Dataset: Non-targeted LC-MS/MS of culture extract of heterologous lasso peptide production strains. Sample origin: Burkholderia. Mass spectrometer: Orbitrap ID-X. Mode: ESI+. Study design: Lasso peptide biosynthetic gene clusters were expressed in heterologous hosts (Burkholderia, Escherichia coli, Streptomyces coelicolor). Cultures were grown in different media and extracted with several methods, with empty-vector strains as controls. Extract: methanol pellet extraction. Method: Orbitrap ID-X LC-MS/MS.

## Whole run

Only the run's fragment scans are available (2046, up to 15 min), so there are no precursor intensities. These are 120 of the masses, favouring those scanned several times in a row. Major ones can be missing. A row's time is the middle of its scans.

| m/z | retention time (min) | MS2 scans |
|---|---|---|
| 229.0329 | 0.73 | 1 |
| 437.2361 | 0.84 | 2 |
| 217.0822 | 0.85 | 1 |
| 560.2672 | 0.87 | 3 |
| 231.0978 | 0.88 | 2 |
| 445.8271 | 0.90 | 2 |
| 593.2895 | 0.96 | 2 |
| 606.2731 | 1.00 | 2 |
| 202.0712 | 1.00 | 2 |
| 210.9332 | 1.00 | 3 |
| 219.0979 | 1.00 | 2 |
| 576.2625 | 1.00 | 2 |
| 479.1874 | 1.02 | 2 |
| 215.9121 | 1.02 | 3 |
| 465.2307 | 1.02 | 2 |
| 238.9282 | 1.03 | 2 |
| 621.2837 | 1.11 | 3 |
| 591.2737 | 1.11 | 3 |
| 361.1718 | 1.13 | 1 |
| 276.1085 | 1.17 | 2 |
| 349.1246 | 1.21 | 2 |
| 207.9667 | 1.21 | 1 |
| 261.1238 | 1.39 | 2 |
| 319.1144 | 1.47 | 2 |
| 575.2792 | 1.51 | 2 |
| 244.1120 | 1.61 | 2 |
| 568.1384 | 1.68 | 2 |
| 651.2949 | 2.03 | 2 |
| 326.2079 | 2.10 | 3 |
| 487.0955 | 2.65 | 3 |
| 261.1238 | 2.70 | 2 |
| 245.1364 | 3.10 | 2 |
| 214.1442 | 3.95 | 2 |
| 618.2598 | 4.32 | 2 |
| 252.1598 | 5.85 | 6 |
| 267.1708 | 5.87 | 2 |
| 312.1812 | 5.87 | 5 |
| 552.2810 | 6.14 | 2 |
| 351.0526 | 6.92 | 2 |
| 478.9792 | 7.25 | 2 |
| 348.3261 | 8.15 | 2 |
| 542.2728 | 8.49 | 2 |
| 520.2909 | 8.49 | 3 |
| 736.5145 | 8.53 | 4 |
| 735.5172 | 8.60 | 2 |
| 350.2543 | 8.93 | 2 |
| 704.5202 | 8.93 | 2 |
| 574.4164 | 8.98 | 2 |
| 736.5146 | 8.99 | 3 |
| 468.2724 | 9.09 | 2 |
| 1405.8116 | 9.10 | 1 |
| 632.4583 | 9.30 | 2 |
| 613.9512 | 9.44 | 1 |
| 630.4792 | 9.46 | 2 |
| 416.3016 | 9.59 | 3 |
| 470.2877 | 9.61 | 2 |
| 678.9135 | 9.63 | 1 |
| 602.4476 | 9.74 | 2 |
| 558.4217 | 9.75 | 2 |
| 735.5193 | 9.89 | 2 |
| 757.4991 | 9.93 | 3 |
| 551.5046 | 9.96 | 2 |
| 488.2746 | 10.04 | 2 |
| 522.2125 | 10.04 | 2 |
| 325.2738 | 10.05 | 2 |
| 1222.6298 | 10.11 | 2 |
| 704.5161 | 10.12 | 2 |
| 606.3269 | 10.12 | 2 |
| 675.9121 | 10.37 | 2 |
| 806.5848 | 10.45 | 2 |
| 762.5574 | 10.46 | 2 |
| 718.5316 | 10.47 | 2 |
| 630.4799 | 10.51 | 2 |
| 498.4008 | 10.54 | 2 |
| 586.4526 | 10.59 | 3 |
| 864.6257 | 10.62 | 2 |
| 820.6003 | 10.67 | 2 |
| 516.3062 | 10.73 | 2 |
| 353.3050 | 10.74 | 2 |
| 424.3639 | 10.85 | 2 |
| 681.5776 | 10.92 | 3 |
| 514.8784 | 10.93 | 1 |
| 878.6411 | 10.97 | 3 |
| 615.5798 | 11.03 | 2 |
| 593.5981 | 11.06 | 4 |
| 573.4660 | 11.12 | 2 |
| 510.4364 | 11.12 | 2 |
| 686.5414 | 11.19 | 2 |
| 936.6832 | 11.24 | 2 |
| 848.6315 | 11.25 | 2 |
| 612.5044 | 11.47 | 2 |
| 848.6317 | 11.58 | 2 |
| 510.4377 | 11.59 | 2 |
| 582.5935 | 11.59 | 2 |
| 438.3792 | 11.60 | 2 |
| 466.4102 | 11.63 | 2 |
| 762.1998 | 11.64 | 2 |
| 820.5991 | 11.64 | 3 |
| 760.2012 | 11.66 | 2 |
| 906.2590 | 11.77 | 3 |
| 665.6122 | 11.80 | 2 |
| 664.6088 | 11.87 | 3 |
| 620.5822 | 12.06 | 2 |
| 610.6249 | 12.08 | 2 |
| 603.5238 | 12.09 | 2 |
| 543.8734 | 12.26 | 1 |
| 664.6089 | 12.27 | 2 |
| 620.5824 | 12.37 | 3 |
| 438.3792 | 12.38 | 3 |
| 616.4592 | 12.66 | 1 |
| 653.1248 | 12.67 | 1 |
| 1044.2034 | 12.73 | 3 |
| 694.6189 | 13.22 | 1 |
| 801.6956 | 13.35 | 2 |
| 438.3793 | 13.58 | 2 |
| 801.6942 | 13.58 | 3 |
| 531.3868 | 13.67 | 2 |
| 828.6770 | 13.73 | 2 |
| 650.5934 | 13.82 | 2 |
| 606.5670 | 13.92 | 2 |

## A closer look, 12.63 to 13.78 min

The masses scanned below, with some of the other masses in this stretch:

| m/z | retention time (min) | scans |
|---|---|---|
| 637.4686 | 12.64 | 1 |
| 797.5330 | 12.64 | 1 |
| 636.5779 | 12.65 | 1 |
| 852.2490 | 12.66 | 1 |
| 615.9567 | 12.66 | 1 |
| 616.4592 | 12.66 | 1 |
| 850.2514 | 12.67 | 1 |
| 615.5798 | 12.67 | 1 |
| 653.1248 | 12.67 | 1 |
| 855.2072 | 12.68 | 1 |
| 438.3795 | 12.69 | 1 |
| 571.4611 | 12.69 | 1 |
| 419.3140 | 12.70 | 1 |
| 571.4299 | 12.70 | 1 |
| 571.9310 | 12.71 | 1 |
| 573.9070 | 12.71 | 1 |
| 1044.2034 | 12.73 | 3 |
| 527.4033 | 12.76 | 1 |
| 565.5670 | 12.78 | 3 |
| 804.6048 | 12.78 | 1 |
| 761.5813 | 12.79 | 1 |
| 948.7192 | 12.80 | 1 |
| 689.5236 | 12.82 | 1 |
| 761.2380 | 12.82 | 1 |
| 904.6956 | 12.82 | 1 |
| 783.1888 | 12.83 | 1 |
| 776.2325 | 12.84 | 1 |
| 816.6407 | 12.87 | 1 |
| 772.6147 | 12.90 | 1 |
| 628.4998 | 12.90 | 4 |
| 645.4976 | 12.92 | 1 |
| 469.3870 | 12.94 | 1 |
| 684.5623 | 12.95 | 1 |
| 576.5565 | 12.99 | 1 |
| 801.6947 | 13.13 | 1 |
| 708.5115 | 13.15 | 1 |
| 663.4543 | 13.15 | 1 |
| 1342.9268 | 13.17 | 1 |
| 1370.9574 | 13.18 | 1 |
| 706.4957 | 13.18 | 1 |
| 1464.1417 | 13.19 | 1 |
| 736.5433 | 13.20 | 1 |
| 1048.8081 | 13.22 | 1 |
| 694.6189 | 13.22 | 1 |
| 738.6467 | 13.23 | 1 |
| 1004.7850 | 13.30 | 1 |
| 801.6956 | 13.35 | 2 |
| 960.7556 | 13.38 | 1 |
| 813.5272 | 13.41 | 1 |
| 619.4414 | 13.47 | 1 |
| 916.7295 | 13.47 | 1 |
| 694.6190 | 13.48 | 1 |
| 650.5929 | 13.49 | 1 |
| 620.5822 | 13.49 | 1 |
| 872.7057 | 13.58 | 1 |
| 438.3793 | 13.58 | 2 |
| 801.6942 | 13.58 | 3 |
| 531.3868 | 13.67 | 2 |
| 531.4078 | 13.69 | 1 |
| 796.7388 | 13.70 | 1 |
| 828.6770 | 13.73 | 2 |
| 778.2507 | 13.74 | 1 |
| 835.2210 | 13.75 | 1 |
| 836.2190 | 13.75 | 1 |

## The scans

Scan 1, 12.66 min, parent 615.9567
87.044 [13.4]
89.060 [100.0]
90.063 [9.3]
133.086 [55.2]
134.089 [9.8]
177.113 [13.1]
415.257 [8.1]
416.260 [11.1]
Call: Small ions: 89.060 C4H9O2+, 87.044 C4H7O2+. Commonly read as 89.060 (polyethylene glycol unit), though other structures fit.

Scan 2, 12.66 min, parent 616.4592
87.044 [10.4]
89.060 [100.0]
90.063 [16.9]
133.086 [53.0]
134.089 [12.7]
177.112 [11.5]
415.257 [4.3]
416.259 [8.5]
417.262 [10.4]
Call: Small ions: 89.060 C4H9O2+, 87.044 C4H7O2+. Commonly read as 89.060 (polyethylene glycol unit), though other structures fit.

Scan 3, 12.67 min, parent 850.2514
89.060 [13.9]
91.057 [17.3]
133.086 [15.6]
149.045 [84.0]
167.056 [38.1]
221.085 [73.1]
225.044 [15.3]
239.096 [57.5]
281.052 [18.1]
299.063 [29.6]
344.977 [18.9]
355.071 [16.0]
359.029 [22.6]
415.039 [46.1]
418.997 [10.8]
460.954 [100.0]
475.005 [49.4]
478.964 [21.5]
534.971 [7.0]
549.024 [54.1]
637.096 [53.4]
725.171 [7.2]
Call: Small ions: 89.060 C4H9O2+.

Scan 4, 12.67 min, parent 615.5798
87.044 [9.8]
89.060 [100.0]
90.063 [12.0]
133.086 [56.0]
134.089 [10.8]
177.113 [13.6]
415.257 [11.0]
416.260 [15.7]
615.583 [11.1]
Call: [M+Na]+ of C38H76N2O2; a weak lead is CCCCCCCCCCCCCCCCCC(=O)NCCNC(=O)CCCCCCCCCCCCCCCCC or something close to it. This ion alone may not settle the call.
Peaks:
  87.044 C4H7O2+
  615.583 C38H76N2NaO2+ precursor

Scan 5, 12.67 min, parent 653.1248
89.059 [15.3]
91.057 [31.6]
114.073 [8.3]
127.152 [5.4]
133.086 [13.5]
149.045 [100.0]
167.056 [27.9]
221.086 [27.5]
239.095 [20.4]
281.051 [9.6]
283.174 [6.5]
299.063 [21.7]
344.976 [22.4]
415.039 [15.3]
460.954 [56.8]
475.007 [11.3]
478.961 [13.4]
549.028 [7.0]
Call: Likely siloxane background ion.

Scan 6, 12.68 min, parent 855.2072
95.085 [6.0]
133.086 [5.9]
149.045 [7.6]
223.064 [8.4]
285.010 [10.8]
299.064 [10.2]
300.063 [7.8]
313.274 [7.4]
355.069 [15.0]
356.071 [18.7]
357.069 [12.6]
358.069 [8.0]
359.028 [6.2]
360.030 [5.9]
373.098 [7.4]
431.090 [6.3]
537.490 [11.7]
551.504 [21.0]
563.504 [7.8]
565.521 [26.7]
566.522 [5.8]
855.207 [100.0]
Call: Small ions: 95.085 C7H11+.

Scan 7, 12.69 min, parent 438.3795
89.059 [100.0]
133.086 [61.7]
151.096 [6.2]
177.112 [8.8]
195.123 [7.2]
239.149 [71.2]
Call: Likely formula C23H48O6 ([M+NH4]+, ion C23H52NO6+). Class: Organooxygen compounds.
Peaks:
  151.096 C6H15O4+
  195.123 C8H19O5+
  239.149 C10H23O6+
Possible structures for C23H48O6 [M+NH4]+ (probability):
  2-[2-[2-[2-(2-tridecoxyethoxy)ethoxy]ethoxy]ethoxy]ethanol, CCCCCCCCCCCCCOCCOCCOCCOCCOCCO 20%
  CCCCCCCCCCCC(C)OCCOCCOCCOCCOCCO (in silico) 11%
  not listed 69%

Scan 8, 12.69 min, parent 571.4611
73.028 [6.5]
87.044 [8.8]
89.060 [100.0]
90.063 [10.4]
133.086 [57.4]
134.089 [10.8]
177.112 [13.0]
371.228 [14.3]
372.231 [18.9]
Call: Likely formula C29H60O9 ([M+NH4]+, ion C29H64NO9+). The selected precursor is its M+1 isotope peak.

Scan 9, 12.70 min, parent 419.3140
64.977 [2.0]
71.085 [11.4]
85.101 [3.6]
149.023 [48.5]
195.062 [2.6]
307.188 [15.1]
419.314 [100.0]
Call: Best ion formula, uncertain: C24H44NaO4+.

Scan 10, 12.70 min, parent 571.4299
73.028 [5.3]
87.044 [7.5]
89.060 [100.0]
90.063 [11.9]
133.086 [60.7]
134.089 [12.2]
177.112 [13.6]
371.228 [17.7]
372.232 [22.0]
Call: Small ions: 89.060 C4H9O2+, 87.044 C4H7O2+, 73.028 C3H5O2+. Commonly read as 89.060 (polyethylene glycol unit), though other structures fit.

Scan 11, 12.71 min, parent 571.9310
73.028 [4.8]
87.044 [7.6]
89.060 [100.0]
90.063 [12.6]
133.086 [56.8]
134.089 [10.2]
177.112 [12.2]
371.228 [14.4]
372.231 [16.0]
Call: Small ions: 89.060 C4H9O2+, 87.044 C4H7O2+. Commonly read as 89.060 (polyethylene glycol unit), though other structures fit.

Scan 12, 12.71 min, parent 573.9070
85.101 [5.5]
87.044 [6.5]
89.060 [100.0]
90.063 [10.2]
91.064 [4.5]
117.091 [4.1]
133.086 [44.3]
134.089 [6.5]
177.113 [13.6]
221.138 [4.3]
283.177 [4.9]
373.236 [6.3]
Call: Small ions: 89.060 C4H9O2+, 87.044 C4H7O2+, 85.101 C6H13+. Commonly read as 89.060 (polyethylene glycol unit), though other structures fit.

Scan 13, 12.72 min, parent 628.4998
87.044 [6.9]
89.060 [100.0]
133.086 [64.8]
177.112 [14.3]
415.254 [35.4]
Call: [M+NH4]+ of C32H66O10; a weak lead is CCCCCCCCCCCCCCOCCOCCOCCOCCOCCOCCOCCOCCOCCO or something close to it.
Peaks:
  87.044 C4H7O2+
  89.060 C4H9O2+
  177.112 C8H17O4+
  415.254 C18H39O10+

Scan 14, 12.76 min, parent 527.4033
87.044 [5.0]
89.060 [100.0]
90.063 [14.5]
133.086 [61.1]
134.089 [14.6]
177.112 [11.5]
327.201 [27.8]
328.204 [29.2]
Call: Small ions: 89.060 C4H9O2+, 87.044 C4H7O2+. Commonly read as 89.060 (polyethylene glycol unit), though other structures fit.

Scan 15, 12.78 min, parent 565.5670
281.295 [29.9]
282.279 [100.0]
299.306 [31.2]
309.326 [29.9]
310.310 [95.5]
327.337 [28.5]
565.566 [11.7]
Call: Likely N-[2-(hexadecanoylamino)ethyl]octadecanamide, CCCCCCCCCCCCCCCCCC(=O)NCCNC(=O)CCCCCCCCCCCCCCC or a close isomer (C36H72N2O2, [M+H]+).
Peaks:
  281.295 C18H37N2+
  282.279 C18H36NO+
  299.306 C18H39N2O+
  309.326 C20H41N2+
  310.310 C20H40NO+
  327.337 C20H43N2O+
  565.566 C36H73N2O2+ precursor

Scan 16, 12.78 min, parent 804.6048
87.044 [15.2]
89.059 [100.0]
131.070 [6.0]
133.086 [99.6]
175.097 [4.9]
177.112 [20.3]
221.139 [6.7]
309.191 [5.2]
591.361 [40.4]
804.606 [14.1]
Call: Best ion formula, uncertain: C40H86NO14+. Class: Organooxygen compounds.
Peaks:
  87.044 C4H7O2+
  89.059 C4H9O2+
  131.070 C6H11O3+
  175.097 C8H15O4+
  177.112 C8H17O4+
  221.139 C10H21O5+
  309.191 C14H29O7+
  591.361 C26H55O14+
  804.606 C40H86NO14+ precursor
Possible structures for C40H82O14 [M+NH4]+ (probability):
  CCCCCCCCCCCCCCOCCOCCOCCOCCOCCOCCOCCOCCOCCOCCOCCOCCOCCO 42%
  not listed 58%

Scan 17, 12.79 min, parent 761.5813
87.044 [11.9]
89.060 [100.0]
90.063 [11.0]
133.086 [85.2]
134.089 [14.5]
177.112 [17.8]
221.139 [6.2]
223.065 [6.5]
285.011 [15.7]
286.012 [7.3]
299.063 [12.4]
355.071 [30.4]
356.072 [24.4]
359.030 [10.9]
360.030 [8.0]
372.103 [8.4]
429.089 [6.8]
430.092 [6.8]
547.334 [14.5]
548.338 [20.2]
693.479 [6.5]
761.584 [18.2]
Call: Best ion formula, uncertain: C38H82NO13+. The selected precursor is its M+1 isotope peak.

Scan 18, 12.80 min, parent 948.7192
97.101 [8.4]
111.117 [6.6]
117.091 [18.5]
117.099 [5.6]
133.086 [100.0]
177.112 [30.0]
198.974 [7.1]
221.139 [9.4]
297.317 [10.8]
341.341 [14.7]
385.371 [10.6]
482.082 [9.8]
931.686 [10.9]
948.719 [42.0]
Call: Likely formula C48H98O16 ([M+NH4]+, ion C48H102NO16+).
Peaks:
  97.101 C7H13+
  111.117 C8H15+
  117.091 C6H13O2+
  177.112 C8H17O4+
  221.139 C10H21O5+
  341.341 C22H45O2+
  385.371 C27H47N+•
  948.719 C48H102NO16+ precursor
Possible structures for C48H98O16 [M+NH4]+ (probability):
  CCCCCCCCCCCCCCCCCCOCCOCCOCCOCCOCCOCCOCCOCCOCCOCCOCCOCCOCCOCCOCCO 35%
  not listed 65%

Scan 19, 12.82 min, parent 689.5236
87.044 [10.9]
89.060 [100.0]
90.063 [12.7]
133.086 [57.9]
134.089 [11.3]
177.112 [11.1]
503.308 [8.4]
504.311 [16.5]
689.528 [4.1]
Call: Best ion formula, uncertain: C34H74NO12+. The selected precursor is its M+1 isotope peak.

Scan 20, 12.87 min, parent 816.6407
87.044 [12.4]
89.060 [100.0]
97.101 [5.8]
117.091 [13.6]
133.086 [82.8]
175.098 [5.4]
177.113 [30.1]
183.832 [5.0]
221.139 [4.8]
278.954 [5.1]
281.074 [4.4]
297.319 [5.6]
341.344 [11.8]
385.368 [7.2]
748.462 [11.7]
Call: Likely formula C42H86O13 ([M+NH4]+, ion C42H90NO13+).
Peaks:
  87.044 C4H7O2+
  89.060 C4H9O2+
  97.101 C7H13+
  117.091 C6H13O2+
  177.113 C8H17O4+
  221.139 C10H21O5+
  385.368 C24H49O3+

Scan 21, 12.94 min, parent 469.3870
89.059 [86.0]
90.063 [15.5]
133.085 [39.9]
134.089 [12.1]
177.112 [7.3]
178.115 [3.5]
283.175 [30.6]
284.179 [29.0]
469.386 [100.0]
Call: Likely formula C26H54O5 ([M+Na]+, ion C26H54NaO5+). Class: Glycerolipids. This ion alone may not settle the call.

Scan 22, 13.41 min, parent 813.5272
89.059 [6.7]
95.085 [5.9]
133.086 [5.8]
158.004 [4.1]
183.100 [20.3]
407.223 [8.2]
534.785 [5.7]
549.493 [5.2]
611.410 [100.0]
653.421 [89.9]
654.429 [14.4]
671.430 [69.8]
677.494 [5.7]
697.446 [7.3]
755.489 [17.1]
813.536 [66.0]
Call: Small ions: 95.085 C7H11+, 89.059 C4H9O2+.

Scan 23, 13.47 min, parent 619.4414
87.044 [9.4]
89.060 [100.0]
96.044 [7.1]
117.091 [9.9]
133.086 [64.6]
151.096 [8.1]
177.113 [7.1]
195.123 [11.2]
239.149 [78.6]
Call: Small ions: 117.091 C6H13O2+, 89.060 C4H9O2+, 87.044 C4H7O2+. Commonly read as 89.060 (polyethylene glycol unit), though other structures fit.

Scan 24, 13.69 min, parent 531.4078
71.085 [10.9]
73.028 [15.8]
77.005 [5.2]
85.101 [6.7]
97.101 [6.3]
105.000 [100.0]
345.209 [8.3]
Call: C30H58O5S, [M+H]+: C(=O)(CCSCCC(=O)OCCCCCCCCCCCC)OCCCCCCC(O)CCCCC or an isomer (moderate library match). Chain, branch and double-bond positions are not determined.
Peaks:
  71.085 C5H11+
  73.028 C3H5O2+
  77.005 C2H5OS+
  85.101 C6H13+
  97.101 C7H13+
  105.000 C3H5O2S+
  345.209 C18H33O4S+

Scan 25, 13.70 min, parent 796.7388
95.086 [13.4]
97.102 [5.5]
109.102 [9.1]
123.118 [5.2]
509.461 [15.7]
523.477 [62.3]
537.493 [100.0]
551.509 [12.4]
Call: Composition C49H98NO6+; not identified further. A better scan would help confirm this.

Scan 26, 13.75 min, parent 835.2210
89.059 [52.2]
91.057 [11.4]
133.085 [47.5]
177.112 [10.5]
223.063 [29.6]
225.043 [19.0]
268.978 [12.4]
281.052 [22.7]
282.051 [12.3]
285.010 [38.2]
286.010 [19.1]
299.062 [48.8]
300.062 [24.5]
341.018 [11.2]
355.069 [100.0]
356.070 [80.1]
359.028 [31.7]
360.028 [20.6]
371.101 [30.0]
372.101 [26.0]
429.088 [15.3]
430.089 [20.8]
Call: Small ions: 89.059 C4H9O2+. Commonly read as 89.059 (polyethylene glycol unit), though other structures fit.

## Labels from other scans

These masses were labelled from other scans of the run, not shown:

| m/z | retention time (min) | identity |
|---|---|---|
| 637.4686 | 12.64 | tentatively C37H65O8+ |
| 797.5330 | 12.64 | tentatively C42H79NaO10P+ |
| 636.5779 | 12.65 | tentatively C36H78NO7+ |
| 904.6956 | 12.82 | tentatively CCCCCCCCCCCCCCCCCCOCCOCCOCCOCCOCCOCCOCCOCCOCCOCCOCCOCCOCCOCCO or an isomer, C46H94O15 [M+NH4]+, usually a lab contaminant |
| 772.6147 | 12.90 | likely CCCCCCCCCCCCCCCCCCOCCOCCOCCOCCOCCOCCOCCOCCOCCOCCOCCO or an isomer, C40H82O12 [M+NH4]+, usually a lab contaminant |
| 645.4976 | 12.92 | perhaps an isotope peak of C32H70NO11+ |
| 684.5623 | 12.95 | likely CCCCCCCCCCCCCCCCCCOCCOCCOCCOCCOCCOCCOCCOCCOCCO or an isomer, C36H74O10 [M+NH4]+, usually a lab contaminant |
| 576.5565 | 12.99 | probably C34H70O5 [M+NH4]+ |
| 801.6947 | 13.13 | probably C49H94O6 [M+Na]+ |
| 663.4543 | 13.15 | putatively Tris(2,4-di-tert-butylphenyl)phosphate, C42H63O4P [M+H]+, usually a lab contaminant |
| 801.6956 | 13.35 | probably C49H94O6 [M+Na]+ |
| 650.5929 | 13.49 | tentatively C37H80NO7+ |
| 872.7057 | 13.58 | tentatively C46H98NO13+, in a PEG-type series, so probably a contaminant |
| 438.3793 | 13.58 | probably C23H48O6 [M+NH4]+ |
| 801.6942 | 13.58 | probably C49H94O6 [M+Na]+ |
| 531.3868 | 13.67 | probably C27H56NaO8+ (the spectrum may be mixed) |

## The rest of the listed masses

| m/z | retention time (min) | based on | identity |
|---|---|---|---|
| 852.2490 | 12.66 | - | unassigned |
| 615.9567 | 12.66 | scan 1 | unassigned |
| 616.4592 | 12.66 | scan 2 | unassigned |
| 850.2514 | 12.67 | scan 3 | unassigned |
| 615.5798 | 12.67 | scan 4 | tentatively CCCCCCCCCCCCCCCCCC(=O)NCCNC(=O)CCCCCCCCCCCCCCCCC or an isomer, C38H76N2O2 [M+Na]+, usually a lab contaminant |
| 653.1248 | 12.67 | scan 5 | probably a siloxane background ion |
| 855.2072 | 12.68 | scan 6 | unassigned |
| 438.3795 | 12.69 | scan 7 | probably C23H48O6 [M+NH4]+ |
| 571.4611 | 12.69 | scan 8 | perhaps an isotope peak of C29H64NO9+ |
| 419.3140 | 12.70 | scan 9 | tentatively C24H44NaO4+ |
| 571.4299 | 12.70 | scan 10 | unassigned |
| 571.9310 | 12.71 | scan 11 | unassigned |
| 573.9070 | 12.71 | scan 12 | unassigned |
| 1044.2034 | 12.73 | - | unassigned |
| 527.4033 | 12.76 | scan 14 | unassigned |
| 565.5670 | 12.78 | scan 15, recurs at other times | likely N-[2-(hexadecanoylamino)ethyl]octadecanamide or an isomer, C36H72N2O2 [M+H]+, usually a lab contaminant (perhaps background, or a peak's tail) |
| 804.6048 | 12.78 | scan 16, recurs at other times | tentatively C40H86NO14+ (perhaps background, or a peak's tail) |
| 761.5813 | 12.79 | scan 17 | perhaps an isotope peak of C38H82NO13+ |
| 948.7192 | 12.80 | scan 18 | probably C48H98O16 [M+NH4]+ |
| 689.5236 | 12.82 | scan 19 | perhaps an isotope peak of C34H74NO12+ |
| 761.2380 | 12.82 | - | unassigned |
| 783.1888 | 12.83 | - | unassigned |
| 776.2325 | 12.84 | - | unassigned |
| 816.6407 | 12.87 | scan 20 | probably C42H86O13 [M+NH4]+ |
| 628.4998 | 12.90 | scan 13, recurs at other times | tentatively CCCCCCCCCCCCCCOCCOCCOCCOCCOCCOCCOCCOCCOCCO or an isomer, C32H66O10 [M+NH4]+, usually a lab contaminant (perhaps background, or a peak's tail) |
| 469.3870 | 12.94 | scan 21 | probably C26H54O5 [M+Na]+ |
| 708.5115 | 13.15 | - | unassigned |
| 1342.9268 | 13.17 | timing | probably [2M+NH4]+ of the molecule that gives 663.4543 (putatively Tris(2,4-di-tert-butylphenyl)phosphate), usually a lab contaminant |
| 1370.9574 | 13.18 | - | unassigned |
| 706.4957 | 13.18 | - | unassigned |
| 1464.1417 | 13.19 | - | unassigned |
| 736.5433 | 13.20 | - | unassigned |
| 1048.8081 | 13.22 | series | probably a PEG-type polymer or detergent, one of a series 44.026 Da apart in neutral mass |
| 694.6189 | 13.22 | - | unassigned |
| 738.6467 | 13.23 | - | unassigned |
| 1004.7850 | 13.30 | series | probably a PEG-type polymer or detergent, one of a series 44.026 Da apart in neutral mass |
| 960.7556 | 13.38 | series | probably a PEG-type polymer or detergent, one of a series 44.026 Da apart in neutral mass |
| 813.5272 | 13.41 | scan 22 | unassigned |
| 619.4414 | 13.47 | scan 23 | unassigned |
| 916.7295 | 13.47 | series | probably a PEG-type polymer or detergent, one of a series 44.026 Da apart in neutral mass |
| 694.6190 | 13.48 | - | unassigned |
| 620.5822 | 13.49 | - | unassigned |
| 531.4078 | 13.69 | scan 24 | tentatively CCCCCCCCCCCCOC(=O)CCSCCC(=O)OCCCCCCC(O)CCCCC or an isomer, C30H58O5S [M+H]+, usually a lab contaminant |
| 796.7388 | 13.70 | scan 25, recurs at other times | probably C49H98NO6+ (perhaps background, or a peak's tail) |
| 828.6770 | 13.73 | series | probably a PEG-type polymer or detergent, one of a series 44.026 Da apart in neutral mass |
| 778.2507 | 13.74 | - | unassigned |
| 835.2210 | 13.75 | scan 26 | unassigned |
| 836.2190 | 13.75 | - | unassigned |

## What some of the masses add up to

- At 13.15 min, 2 masses probably come from one molecule, putatively Tris(2,4-di-tert-butylphenyl)phosphate (C42H63O4P), usually a lab contaminant: 663.4543 [M+H]+ and 1342.9268 [2M+NH4]+.